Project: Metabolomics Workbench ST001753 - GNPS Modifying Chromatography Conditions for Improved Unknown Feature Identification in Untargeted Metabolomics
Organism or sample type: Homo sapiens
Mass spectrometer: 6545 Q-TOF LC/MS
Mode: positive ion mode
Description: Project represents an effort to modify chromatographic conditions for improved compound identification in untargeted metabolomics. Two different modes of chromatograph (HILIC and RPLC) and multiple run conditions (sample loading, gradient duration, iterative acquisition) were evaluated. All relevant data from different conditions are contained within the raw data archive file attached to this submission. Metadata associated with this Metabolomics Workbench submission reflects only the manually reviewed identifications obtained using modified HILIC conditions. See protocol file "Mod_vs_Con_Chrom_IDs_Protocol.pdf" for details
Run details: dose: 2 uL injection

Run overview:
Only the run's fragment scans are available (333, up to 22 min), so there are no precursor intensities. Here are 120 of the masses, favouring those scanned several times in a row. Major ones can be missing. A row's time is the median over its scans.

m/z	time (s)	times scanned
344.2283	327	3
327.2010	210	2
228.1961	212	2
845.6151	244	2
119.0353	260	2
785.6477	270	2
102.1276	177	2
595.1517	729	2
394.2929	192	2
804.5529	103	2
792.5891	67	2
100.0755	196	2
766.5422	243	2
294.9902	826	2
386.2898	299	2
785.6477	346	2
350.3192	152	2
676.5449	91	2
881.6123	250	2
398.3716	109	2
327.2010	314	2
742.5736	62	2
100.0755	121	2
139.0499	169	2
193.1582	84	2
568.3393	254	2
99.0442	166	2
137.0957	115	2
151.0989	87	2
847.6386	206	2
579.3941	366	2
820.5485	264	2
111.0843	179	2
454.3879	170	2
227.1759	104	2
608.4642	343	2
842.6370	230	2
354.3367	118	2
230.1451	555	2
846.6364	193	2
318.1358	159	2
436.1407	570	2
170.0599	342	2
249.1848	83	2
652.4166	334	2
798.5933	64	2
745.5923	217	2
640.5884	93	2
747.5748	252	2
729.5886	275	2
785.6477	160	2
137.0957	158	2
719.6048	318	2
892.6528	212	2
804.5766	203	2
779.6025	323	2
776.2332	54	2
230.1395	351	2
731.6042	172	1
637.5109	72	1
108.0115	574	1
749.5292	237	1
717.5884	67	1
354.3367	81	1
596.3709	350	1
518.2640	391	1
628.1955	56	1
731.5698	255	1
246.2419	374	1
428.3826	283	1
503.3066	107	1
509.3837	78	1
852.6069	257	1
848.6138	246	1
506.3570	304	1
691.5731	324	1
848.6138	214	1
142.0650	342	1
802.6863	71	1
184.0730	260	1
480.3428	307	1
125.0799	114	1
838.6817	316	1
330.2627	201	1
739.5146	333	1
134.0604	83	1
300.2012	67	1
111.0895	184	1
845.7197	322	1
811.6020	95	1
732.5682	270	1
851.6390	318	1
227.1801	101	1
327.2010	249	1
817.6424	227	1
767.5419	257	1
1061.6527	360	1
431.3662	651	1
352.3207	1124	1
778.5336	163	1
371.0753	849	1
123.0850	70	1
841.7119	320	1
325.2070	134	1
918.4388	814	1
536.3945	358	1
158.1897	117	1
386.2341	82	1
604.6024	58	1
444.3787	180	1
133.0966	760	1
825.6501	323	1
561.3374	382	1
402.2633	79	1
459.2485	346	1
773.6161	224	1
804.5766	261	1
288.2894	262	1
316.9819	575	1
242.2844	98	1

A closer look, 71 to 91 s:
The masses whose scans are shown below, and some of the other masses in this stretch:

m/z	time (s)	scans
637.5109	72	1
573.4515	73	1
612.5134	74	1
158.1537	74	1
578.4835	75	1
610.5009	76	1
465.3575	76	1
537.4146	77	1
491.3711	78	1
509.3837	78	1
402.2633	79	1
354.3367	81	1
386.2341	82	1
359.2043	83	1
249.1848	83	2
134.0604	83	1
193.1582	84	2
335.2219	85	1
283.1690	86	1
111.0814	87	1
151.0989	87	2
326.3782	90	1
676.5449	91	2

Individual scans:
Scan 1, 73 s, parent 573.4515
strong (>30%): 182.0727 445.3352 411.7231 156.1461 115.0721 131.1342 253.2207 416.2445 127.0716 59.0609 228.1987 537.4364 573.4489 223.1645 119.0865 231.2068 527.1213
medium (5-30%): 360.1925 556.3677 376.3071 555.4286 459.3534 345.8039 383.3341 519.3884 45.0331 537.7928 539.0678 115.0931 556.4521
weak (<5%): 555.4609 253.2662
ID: By mass alone: 119.0865 C9H11+, 59.0609 C2H7N2+, 45.0331 C2H5O+.

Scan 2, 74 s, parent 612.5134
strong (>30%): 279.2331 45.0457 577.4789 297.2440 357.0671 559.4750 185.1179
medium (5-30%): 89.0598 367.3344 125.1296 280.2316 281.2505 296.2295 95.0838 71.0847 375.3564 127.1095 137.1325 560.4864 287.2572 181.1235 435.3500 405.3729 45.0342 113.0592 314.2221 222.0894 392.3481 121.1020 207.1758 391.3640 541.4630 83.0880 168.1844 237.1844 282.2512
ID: By mass alone: 137.1325 C10H17+, 121.1020 C9H13+, 89.0598 C4H9O2+, 71.0847 C5H11+, 45.0342 C2H5O+. Possible markers: 89.0598 (polyethylene glycol unit).

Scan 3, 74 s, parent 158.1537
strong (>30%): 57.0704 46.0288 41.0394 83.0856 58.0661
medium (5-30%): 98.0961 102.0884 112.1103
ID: Ion C9H20NO+, likely [M+H]+ of C9H19NO; structure open. Estimated probability 0.94. Class: Carboxylic acids and derivatives.
Annotated peaks: 41.0394: C3H5+; 46.0288: CH4NO+; 57.0704: C4H9+; 58.0661: C3H8N+; 83.0856: C6H11+; 98.0961: C6H12N+

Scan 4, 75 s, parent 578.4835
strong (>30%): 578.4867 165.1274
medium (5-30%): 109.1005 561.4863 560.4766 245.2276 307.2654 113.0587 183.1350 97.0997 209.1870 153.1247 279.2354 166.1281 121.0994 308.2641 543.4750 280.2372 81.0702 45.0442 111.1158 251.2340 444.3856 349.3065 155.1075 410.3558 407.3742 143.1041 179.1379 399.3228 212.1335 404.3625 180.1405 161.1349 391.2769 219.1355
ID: By mass alone: 155.1075 C9H15O2+, 111.1158 C8H15+, 109.1005 C8H13+, 81.0702 C6H9+.

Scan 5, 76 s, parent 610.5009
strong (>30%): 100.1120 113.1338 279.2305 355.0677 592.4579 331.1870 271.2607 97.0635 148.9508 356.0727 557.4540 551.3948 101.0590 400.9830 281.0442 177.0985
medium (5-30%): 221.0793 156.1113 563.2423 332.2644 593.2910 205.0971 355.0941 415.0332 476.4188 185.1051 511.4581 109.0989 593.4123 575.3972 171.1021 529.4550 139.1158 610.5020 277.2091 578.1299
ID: By mass alone: 100.1120 C6H14N+.

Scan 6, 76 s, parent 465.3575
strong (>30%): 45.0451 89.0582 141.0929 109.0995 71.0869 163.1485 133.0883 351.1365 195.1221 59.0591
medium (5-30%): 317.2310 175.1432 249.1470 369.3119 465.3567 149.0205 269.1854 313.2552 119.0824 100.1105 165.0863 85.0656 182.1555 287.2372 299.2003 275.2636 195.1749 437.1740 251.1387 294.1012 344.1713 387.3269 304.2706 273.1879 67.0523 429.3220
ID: By mass alone: 163.1485 C12H19+, 85.0656 C5H9O+.

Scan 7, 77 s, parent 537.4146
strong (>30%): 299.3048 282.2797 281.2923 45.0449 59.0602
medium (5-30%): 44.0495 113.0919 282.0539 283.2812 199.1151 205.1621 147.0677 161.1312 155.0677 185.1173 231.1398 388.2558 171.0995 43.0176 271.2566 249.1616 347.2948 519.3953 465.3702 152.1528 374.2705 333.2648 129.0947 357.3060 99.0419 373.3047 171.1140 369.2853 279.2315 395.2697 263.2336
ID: By mass alone: 59.0602 C2H7N2+, 44.0495 C2H6N+, 43.0176 C2H3O+.

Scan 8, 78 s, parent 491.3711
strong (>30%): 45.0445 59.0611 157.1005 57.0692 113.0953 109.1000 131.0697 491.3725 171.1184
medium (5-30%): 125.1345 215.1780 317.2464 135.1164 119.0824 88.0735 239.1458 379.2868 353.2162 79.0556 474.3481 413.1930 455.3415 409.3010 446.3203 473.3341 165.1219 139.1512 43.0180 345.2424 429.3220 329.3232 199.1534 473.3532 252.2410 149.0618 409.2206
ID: Ion formula probably C30H51O5+. Another ion of the same compound would help confirm this.

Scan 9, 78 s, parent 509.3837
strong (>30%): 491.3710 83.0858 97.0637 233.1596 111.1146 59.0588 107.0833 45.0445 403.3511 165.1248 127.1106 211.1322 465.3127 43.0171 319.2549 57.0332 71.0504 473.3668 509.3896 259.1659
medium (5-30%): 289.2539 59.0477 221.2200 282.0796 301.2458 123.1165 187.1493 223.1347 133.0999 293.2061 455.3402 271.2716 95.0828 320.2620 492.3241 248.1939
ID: The ion is C30H53O6+.

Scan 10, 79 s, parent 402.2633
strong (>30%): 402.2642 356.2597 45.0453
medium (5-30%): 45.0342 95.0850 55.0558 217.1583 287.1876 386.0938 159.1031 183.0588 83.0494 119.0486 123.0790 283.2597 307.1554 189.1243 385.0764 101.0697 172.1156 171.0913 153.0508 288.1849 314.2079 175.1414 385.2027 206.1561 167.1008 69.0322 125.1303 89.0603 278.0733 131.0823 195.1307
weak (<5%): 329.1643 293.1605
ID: Ion formula probably C24H36NO4+.

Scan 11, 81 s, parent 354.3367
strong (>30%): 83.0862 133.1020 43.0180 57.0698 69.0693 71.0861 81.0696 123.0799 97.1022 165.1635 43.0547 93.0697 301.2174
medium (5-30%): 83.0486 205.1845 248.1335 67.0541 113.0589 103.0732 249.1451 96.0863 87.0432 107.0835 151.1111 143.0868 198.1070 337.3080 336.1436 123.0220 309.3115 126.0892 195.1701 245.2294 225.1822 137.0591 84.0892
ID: Ion formula probably C22H44NO2+. Estimated probability 0.77.
Annotated peaks: 43.0180: C2H3O+; 43.0547: C3H7+; 57.0698: C4H9+; 67.0541: C5H7+; 69.0693: C5H9+; 71.0861: C5H11+; 81.0696: C6H9+; 83.0486: C5H7O+; 83.0862: C6H11+; 87.0432: C4H7O2+; 93.0697: C7H9+; 97.1022: C7H13+; 113.0589: C6H9O2+; 123.0799: C8H11O+; 133.1020: C10H13+; 151.1111: C10H15O+; 165.1635: C12H21+; 337.3080: C22H41O2+

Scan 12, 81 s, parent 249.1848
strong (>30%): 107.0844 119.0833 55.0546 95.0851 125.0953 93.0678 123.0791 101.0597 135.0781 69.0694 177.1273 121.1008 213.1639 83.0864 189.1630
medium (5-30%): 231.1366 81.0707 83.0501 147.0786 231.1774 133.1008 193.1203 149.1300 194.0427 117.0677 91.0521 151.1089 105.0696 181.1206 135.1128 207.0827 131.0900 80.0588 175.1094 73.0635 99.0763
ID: The ion is C16H25O2+. Estimated probability 1.00.
Annotated peaks: 55.0546: C4H7+; 69.0694: C5H9+; 73.0635: C4H9O+; 81.0707: C6H9+; 83.0501: C5H7O+; 83.0864: C6H11+; 95.0851: C7H11+; 101.0597: C5H9O2+; 105.0696: C8H9+; 107.0844: C8H11+; 121.1008: C9H13+; 123.0791: C8H11O+; 125.0953: C8H13O+; 133.1008: C10H13+; 177.1273: C12H17O+; 189.1630: C14H21+; 213.1639: C16H21+

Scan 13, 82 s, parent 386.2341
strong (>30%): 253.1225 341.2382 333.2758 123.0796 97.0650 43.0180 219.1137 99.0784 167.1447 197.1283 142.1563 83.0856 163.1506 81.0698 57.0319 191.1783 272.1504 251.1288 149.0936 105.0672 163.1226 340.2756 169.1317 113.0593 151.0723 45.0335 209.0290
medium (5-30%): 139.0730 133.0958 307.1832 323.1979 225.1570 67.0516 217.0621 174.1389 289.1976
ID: By mass alone: 163.1226 C10H15N2+, 133.0958 C5H13N2O2+, 83.0856 C6H11+, 81.0698 C6H9+, 45.0335 C2H5O+, 43.0180 C2H3O+.

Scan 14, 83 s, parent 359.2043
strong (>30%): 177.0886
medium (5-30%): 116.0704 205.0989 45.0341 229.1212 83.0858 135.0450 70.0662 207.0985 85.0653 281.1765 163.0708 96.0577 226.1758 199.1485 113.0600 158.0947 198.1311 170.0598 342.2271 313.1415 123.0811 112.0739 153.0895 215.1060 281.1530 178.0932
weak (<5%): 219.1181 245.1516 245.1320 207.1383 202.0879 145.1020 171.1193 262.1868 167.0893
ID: By mass alone: 123.0811 C8H11O+, 116.0704 C5H10NO2+, 85.0653 C5H9O+, 83.0858 C6H11+, 70.0662 C4H8N+, 45.0341 C2H5O+.

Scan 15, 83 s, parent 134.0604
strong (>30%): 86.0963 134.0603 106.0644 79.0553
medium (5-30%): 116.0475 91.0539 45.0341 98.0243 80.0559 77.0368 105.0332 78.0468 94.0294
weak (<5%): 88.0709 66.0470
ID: The ion is C8H8NO+. Estimated probability 1.00.
Structure candidates, most likely first: 2-Amino-3-methylbenzoic acid, Cc1cccc(C(=O)O)c1N as [M+H-H2O]+, p=0.10; 2,3-dihydroindol-7-one, O=C1C=CC=C2CCN=C12 as [M+H]+, p=0.05; 2-Oxindole, O=C1Cc2ccccc2N1 as [M+H]+, p=0.05; 2-hydroxycyclohepta-1,3,6-triene-1-carbonitrile, N#CC1=C(O)C=CCC=C1 as [M+H]+, p=0.05; 1,5-dihydrocyclopenta[b]pyridin-4-one, O=c1cc[nH]c2c1CC=C2 as [M+H]+, p=0.05; none of these, p=0.70
Annotated peaks: 45.0341: C2H5O+; 79.0553: C6H7+; 91.0539: C7H7+; 94.0294: C5H4NO+; 105.0332: C7H5O+; 106.0644: C7H8N+; 134.0603: C8H8NO+ (precursor)

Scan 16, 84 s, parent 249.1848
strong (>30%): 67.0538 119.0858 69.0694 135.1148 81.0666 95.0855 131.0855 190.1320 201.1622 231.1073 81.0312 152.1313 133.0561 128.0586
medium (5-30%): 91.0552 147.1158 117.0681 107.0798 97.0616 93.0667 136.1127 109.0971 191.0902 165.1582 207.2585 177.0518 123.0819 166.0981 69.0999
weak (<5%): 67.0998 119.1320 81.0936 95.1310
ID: The ion is C16H25O2+. Estimated probability 0.98.
Annotated peaks: 67.0538: C5H7+; 69.0694: C5H9+; 91.0552: C7H7+; 95.0855: C7H11+; 119.0858: C9H11+; 131.0855: C10H11+; 147.1158: C11H15+; 201.1622: C15H21+

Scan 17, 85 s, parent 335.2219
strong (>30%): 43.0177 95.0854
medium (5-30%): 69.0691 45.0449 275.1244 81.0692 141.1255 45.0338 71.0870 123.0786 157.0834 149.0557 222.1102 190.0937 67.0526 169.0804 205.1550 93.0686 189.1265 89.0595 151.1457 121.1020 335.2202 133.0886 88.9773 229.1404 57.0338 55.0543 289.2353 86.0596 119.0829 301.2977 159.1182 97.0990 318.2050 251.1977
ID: The ion is C20H31O4+. Estimated probability 0.99.
Annotated peaks: 43.0177: C2H3O+; 45.0338: C2H5O+; 55.0543: C4H7+; 57.0338: C3H5O+; 69.0691: C5H9+; 81.0692: C6H9+; 93.0686: C7H9+; 95.0854: C7H11+; 121.1020: C9H13+; 189.1265: C13H17O+; 335.2202: C20H31O4+ (precursor)

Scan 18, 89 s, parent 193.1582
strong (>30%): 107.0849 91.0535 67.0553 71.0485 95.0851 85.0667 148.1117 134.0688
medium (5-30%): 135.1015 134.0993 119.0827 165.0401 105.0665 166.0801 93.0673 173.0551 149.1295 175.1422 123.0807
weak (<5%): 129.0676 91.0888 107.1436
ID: The ion is C13H21O+. Estimated probability 0.95.
Structure candidates for C13H20O [M+H]+, most likely first: CC1(C)CCCC2=C1CC(C=O)CC2, p=0.14; 3-Carene, 10-(acetylmethyl)-, CC(=O)CCC1=CCC2C(C1)C2(C)C, p=0.11; 4-(6,6-dimethyl-2-bicyclo[3.1.1]hept-2-enyl)butanal, CC1(C)C2CC=C(CCCC=O)C1C2, p=0.09; none of these, p=0.66
Annotated peaks: 67.0553: C5H7+; 71.0485: C4H7O+; 91.0535: C7H7+; 95.0851: C7H11+; 107.0849: C8H11+; 123.0807: C8H11O+

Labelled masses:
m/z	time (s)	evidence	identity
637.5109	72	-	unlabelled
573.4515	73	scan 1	unlabelled
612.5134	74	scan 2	unlabelled
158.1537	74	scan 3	probably C9H19NO [M+H]+
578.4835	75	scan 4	unlabelled
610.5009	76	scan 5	unlabelled
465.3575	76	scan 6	unlabelled
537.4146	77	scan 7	unlabelled
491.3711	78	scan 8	tentatively C30H51O5+
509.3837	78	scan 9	probably C30H53O6+
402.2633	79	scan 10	tentatively C24H36NO4+
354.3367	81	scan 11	tentatively C22H44NO2+
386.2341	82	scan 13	unlabelled
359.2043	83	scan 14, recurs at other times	unlabelled (perhaps background, or a peak's tail)
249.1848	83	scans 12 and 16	C16H25O2+
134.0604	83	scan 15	C8H8NO+
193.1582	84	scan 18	C13H21O+
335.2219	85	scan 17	C20H31O4+
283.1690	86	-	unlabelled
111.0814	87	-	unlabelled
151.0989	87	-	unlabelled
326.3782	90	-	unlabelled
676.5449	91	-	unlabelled